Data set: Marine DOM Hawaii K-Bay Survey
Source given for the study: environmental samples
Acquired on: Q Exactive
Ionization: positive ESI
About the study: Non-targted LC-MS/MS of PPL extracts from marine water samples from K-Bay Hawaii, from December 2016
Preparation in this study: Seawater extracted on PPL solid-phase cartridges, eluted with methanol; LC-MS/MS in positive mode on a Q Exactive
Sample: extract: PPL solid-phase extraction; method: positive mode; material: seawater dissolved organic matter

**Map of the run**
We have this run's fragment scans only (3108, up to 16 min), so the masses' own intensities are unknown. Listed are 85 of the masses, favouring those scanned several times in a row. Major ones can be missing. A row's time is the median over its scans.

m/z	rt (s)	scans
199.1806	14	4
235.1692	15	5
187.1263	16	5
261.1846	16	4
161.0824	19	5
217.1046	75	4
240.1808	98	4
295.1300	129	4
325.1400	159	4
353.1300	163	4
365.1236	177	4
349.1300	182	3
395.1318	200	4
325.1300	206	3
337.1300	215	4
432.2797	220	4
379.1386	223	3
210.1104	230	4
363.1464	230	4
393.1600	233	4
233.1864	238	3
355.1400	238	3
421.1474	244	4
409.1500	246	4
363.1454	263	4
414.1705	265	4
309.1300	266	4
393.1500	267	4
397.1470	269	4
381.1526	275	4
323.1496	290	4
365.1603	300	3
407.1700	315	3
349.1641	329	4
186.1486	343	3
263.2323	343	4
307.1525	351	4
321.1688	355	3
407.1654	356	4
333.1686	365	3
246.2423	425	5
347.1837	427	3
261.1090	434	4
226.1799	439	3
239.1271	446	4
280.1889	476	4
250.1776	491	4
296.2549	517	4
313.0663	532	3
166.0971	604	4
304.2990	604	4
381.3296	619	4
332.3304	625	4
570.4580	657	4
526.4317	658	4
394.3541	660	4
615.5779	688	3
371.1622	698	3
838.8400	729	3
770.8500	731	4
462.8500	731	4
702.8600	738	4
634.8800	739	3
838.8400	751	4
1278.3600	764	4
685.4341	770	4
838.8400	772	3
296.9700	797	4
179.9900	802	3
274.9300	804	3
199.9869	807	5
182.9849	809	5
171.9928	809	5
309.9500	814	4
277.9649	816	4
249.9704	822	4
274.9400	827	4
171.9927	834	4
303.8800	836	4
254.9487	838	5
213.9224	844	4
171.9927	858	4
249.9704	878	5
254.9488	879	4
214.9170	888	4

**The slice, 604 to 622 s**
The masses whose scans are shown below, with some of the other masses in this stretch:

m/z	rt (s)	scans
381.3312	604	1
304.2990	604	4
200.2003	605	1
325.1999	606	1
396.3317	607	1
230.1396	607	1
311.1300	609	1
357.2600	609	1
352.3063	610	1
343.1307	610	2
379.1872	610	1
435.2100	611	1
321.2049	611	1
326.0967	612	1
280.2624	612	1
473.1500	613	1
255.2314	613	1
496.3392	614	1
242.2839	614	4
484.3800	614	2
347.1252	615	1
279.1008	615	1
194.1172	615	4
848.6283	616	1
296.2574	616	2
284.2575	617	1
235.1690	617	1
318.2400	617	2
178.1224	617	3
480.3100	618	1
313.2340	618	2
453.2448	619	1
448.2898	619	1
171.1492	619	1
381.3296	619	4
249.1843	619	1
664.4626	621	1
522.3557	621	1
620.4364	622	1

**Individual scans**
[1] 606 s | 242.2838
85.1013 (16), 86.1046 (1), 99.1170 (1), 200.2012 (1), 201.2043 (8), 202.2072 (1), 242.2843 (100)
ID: Composition C16H36N+; not identified further. Likely class: Organonitrogen compounds.
Peak formulas, by exact mass: 85.1013 C6H13+ (loss of C10H23N) | 99.1170 C7H15+ (loss of C9H21N) | 242.2843 C16H36N+ (precursor)

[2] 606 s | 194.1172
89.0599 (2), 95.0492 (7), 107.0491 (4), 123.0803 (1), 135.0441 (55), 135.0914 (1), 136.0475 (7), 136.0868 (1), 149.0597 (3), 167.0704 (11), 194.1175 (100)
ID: Composition C11H16NO2+; not identified further.
Peak formulas, by exact mass: 95.0492 C6H7O+ (loss of C5H9NO) | 107.0491 C7H7O+ (loss of C4H9NO) | 135.0441 C8H7O2+ (loss of C3H9N) | 149.0597 C9H9O2+ (loss of C2H7N) | 194.1175 C11H16NO2+ (precursor)

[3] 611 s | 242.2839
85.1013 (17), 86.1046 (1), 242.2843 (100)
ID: Composition C16H36N+; not identified further.
Peak formulas, by exact mass: 85.1013 C6H13+ (loss of C10H23N) | 242.2843 C16H36N+ (precursor)

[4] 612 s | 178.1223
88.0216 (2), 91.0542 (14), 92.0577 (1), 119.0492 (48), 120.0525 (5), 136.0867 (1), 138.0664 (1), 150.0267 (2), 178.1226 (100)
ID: Composition C11H16NO+; not identified further.
Peak formulas, by exact mass: 91.0542 C7H7+ (loss of C4H9NO) | 119.0492 C8H7O+ (loss of C3H9N) | 178.1226 C11H16NO+ (precursor)

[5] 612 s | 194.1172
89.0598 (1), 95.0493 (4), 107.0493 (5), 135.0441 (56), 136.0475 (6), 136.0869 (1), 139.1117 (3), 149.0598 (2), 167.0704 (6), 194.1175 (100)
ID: Composition C11H16NO2+; not identified further.
Peak formulas, by exact mass: 95.0493 C6H7O+ (loss of C5H9NO) | 107.0493 C7H7O+ (loss of C4H9NO) | 135.0441 C8H7O2+ (loss of C3H9N) | 139.1117 C9H15O+ (loss of C2HNO) | 194.1175 C11H16NO2+ (precursor)

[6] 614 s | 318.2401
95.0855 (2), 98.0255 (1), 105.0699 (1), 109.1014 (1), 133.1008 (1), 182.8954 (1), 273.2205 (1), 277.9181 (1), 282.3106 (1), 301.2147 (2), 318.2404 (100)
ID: Composition C18H33NNaO2+; not identified further. Another ion of the same compound would help confirm this.
Peak formulas, by exact mass: 95.0855 C7H11+ | 105.0699 C8H9+ | 109.1014 C8H13+ | 133.1008 C10H13+ | 273.2205 C17H30NaO+ (loss of CH3NO) | 301.2147 C18H30NaO2+ (loss of NH3) | 318.2404 C18H33NNaO2+ (precursor)

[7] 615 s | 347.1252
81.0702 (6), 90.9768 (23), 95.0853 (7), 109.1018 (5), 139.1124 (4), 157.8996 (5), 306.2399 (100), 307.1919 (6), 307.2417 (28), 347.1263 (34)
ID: Composition C20H20NaO4+; not identified further. Another ion of the same compound would help confirm this. Some main peaks are unassigned, so the spectrum may be mixed.

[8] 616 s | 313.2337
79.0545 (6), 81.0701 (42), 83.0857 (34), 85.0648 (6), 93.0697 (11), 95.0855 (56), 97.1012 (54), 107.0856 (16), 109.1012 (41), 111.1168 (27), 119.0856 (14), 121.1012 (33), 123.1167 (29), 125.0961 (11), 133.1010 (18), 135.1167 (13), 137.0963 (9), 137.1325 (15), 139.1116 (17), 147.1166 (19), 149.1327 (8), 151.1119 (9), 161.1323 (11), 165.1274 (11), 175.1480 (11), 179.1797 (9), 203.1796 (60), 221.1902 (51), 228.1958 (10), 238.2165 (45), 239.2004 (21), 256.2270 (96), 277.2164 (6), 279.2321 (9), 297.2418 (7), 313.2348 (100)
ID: C16H34NaO4+; most likely C16H34O4 as [M+Na]+. No structure assigned. Another ion of the same compound would help confirm this.
Peak formulas, by exact mass: 79.0545 C6H7+ | 81.0701 C6H9+ | 83.0857 C6H11+ | 85.0648 C5H9O+ | 93.0697 C7H9+ | 95.0855 C7H11+ | 97.1012 C7H13+ | 107.0856 C8H11+ | 109.1012 C8H13+ | 111.1168 C8H15+ | 119.0856 C9H11+ | 121.1012 C9H13+ | 123.1167 C9H15+ | 125.0961 C8H13O+ | 133.1010 C10H13+ | 135.1167 C10H15+ | 137.0963 C9H13O+ | 137.1325 C10H17+ | 139.1116 C9H15O+ | 147.1166 C11H15+ | 149.1327 C11H17+ | 151.1119 C10H15O+ | 161.1323 C12H17+ | 165.1274 C11H17O+ | 175.1480 C13H19+ | 179.1797 C13H23+ | 203.1796 C15H23+ | 221.1902 C15H25O+ | 239.2004 C15H27O2+ | 313.2348 C16H34NaO4+ (precursor)

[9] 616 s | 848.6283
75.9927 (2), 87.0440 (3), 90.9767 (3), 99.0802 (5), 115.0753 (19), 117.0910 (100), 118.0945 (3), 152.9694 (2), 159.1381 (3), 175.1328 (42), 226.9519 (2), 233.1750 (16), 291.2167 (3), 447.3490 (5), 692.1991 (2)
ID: Likely CC(O)COC(C)COC(C)COC(C)COC(C)COC(C)COC(C)COC(C)COC(C)COC(C)COC(C)COC(C)COC(C)COC(C)CO (C42H86O15, [M+NH4]+). Likely class: Organooxygen compounds.
Ranked candidates for C42H86O15 [M+NH4]+: CC(O)COC(C)COC(C)COC(C)COC(C)COC(C)COC(C)COC(C)COC(C)COC(C)COC(C)COC(C)COC(C)COC(C)CO, p=0.78 | not listed, p=0.22
Peak formulas, by exact mass: 99.0802 C6H11O+ | 115.0753 C6H11O2+ | 117.0910 C6H13O2+ | 175.1328 C9H19O3+ | 233.1750 C12H25O4+ | 447.3490 C28H47O4+

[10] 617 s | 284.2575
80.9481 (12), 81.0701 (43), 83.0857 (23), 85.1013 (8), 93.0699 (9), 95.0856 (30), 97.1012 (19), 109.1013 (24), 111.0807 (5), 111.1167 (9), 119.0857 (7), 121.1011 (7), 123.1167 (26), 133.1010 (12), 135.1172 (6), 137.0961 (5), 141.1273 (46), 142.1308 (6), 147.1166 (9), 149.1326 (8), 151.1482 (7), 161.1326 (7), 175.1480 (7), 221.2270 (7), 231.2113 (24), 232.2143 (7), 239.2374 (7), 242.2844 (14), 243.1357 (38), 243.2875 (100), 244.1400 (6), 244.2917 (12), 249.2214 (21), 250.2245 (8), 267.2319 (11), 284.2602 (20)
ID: Best ion formula, uncertain: C17H34NO2+.
Peak formulas, by exact mass: 81.0701 C6H9+ | 83.0857 C6H11+ | 85.1013 C6H13+ (loss of C11H21NO2) | 93.0699 C7H9+ | 95.0856 C7H11+ (loss of C10H23NO2) | 97.1012 C7H13+ (loss of C10H21NO2) | 109.1013 C8H13+ (loss of C9H21NO2) | 111.0807 C7H11O+ (loss of C10H23NO) | 111.1167 C8H15+ (loss of C9H19NO2) | 119.0857 C9H11+ | 121.1011 C9H13+ | 123.1167 C9H15+ (loss of C8H19NO2) | 133.1010 C10H13+ | 135.1172 C10H15+ | 137.0961 C9H13O+ | 141.1273 C9H17O+ (loss of C8H17NO) | 147.1166 C11H15+ | 149.1326 C11H17+ | 151.1482 C11H19+ (loss of C6H15NO2) | 221.2270 C16H29+ (loss of CH5NO2) | 231.2113 C17H27+ (loss of 2 H2O + NH3) | 239.2374 C16H31O+ (loss of CH3NO) | 249.2214 C17H29O+ (loss of H2O + NH3) | 267.2319 C17H31O2+ (loss of NH3) | 284.2602 C17H34NO2+ (precursor)

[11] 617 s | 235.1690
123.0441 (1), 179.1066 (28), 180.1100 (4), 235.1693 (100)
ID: Likely 3,5-Ditert-butyl-4-hydroxybenzaldehyde, CC(C)(C)c1cc(C=O)cc(C(C)(C)C)c1O (C15H22O2, [M+H]+).
Ranked candidates for C15H22O2 [M+H]+: 3,5-Ditert-butyl-4-hydroxybenzaldehyde, CC(C)(C)c1cc(C=O)cc(C(C)(C)C)c1O, p=0.82 | 3,5-Di-tert-butylsalicylaldehyde, CC(C)(C)c1cc(C=O)c(O)c(C(C)(C)C)c1, p=0.05 | not listed, p=0.13
Peak formulas, by exact mass: 123.0441 C7H7O2+ (loss of C8H16) | 179.1066 C11H15O2+ (piece *c1cc(C=O)cc(C(C)(C)C)c1O) | 235.1693 C15H23O2+ (precursor)

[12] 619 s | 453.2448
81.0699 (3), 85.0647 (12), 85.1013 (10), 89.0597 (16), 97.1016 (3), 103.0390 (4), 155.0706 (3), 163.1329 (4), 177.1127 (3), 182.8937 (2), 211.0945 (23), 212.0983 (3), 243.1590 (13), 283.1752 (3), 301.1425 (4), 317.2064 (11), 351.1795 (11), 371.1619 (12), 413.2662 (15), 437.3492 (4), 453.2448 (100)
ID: Best ion formula, uncertain: C22H38NaO8+. Another ion of the same compound would help confirm this.
Peak formulas, by exact mass: 81.0699 C6H9+ | 85.0647 C5H9O+ | 85.1013 C6H13+ | 89.0597 C4H9O2+ | 97.1016 C7H13+ | 103.0390 C4H7O3+ | 155.0706 C8H11O3+ | 163.1329 C8H19O3+ | 177.1127 C8H17O4+ | 211.0945 C9H16NaO4+ | 243.1590 C13H23O4+ | 283.1752 C12H27O7+ (loss of C10H11NaO) | 453.2448 C22H38NaO8+ (precursor)

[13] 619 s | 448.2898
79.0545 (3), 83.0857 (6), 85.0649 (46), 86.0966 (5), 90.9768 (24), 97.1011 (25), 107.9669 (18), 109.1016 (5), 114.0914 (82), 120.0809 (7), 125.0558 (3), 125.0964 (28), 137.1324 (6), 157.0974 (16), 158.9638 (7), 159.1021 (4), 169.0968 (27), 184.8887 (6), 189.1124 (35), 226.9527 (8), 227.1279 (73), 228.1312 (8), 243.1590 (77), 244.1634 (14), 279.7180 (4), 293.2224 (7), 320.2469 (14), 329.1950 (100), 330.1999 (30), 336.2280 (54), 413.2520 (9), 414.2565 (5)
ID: Best ion formula, uncertain: C22H42NO8+. A better scan would help confirm this.
Peak formulas, by exact mass: 83.0857 C6H11+ | 85.0649 C5H9O+ | 97.1011 C7H13+ | 109.1016 C8H13+ | 125.0964 C8H13O+ | 137.1324 C10H17+ | 189.1124 C9H17O4+ | 227.1279 C12H19O4+ | 243.1590 C13H23O4+ | 329.1950 C17H29O6+ (loss of C5H13NO2) | 336.2280 C20H32O4+• | 413.2520 C22H37O7+ (loss of H2O + NH3)

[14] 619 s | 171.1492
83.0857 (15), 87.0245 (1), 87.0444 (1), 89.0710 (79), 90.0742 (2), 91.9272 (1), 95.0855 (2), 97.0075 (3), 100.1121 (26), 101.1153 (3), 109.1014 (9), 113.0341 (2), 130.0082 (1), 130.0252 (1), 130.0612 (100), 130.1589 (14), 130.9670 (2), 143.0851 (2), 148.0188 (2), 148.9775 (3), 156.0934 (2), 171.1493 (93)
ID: C9H19N2O+; most likely C9H18N2O as [M+H]+. No structure assigned.
Ranked candidates for C9H18N2O [M+H]+: 2-amino-N-cyclohexylpropanamide, CC(N)C(=O)NC1CCCCC1, p=0.25 | 1-Cyclohexyl-3-ethylurea, CCNC(=O)NC1CCCCC1, p=0.12 | not listed, p=0.63
Peak formulas, by exact mass: 83.0857 C6H11+ (loss of C3H8N2O) | 89.0710 C3H9N2O+ (loss of C6H10) | 100.1121 C6H14N+ (loss of C3H5NO) | 109.1014 C8H13+ (loss of CH6N2O) | 171.1493 C9H19N2O+ (precursor)

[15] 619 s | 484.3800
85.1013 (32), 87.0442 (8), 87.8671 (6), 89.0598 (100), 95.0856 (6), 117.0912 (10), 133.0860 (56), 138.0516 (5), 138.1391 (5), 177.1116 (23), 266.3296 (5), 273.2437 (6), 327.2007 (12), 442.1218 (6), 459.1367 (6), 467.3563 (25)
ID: [M+NH4]+ of C24H50O8; a weak lead is CCCCCCCCCCOCCOCCOCCOCCOCCOCCOCCO or something close to it.
Peak formulas, by exact mass: 85.1013 C6H13+ | 87.0442 C4H7O2+ | 89.0598 C4H9O2+ | 95.0856 C7H11+ | 117.0912 C6H13O2+ | 133.0860 C6H13O3+ | 177.1116 C8H17O4+ | 327.2007 C14H31O8+ (loss of C10H23N) | 467.3563 C24H51O8+ (loss of NH3)

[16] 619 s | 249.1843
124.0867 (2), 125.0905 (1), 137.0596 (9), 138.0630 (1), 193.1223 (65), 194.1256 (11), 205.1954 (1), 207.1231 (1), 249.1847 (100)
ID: Likely 3',5'-Bis(tert-butyl)-4'-hydroxyacetophenone, CC(=O)c1cc(C(C)(C)C)c(O)c(C(C)(C)C)c1 (C16H24O2, [M+H]+).
Ranked candidates for C16H24O2 [M+H]+: 3',5'-Bis(tert-butyl)-4'-hydroxyacetophenone, CC(=O)c1cc(C(C)(C)C)c(O)c(C(C)(C)C)c1, p=0.86 | 1-(3,5-dibutyl-4-hydroxyphenyl)ethanone, CCCCc1cc(C(C)=O)cc(CCCC)c1O, p=0.04 | not listed, p=0.10
Peak formulas, by exact mass: 137.0596 C8H9O2+ (loss of C8H16) | 193.1223 C12H17O2+ (piece *c1cc(C(C)=O)cc(C(C)(C)C)c1O) | 249.1847 C16H25O2+ (precursor)

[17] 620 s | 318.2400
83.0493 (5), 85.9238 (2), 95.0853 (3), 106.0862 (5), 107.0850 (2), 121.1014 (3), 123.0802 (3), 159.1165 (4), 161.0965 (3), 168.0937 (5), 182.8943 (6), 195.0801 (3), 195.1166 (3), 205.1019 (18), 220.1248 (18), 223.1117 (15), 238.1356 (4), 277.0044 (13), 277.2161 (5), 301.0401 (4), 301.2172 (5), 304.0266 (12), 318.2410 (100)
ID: Best ion formula, uncertain: C20H32NO2+. A better scan would help confirm this.

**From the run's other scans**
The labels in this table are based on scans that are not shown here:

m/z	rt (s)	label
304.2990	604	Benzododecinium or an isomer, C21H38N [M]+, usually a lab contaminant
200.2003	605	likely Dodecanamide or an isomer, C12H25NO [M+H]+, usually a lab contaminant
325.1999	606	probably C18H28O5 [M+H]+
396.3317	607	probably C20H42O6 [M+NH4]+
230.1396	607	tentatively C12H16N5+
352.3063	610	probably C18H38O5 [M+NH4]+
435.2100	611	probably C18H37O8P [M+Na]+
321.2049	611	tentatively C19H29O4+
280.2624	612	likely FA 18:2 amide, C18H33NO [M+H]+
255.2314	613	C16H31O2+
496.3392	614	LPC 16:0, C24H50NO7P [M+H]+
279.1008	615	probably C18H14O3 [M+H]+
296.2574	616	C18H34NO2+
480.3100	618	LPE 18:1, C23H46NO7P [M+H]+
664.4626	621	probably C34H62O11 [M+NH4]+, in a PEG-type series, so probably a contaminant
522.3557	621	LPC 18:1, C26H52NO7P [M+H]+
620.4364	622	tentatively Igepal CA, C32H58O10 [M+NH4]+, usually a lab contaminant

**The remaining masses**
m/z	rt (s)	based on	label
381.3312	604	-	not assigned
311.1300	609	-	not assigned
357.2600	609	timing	probably [M+Na]+ of the molecule that gives 352.3063 (C18H38O5)
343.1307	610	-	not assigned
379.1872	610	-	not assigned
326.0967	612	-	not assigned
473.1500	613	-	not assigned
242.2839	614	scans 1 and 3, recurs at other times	C16H36N+ (perhaps background, or a peak's tail)
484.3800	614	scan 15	tentatively CCCCCCCCCCOCCOCCOCCOCCOCCOCCOCCO or an isomer, C24H50O8 [M+NH4]+, usually a lab contaminant
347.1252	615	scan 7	probably C20H20NaO4+ (the spectrum may be mixed)
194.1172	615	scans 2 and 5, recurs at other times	C11H16NO2+ (perhaps background, or a peak's tail)
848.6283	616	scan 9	likely CC(O)COC(C)COC(C)COC(C)COC(C)COC(C)COC(C)COC(C)COC(C)COC(C)COC(C)COC(C)COC(C)COC(C)CO, C42H86O15 [M+NH4]+, usually a lab contaminant
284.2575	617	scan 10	tentatively C17H34NO2+
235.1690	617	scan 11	likely 3,5-Ditert-butyl-4-hydroxybenzaldehyde, C15H22O2 [M+H]+, usually a lab contaminant
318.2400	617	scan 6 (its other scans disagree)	probably C18H33NNaO2+
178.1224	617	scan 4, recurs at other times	C11H16NO+ (perhaps background, or a peak's tail)
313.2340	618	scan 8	probably C16H34O4 [M+Na]+
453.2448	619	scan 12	tentatively C22H38NaO8+
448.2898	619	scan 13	tentatively C22H42NO8+
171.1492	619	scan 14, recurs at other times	probably C9H18N2O [M+H]+ (perhaps background, or a peak's tail)
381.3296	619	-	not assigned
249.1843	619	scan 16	likely 3',5'-Bis(tert-butyl)-4'-hydroxyacetophenone, C16H24O2 [M+H]+, usually a lab contaminant

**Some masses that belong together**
- At 610 s, 2 masses probably come from one molecule, C18H38O5: 352.3063 [M+NH4]+ and 357.2600 [M+Na]+.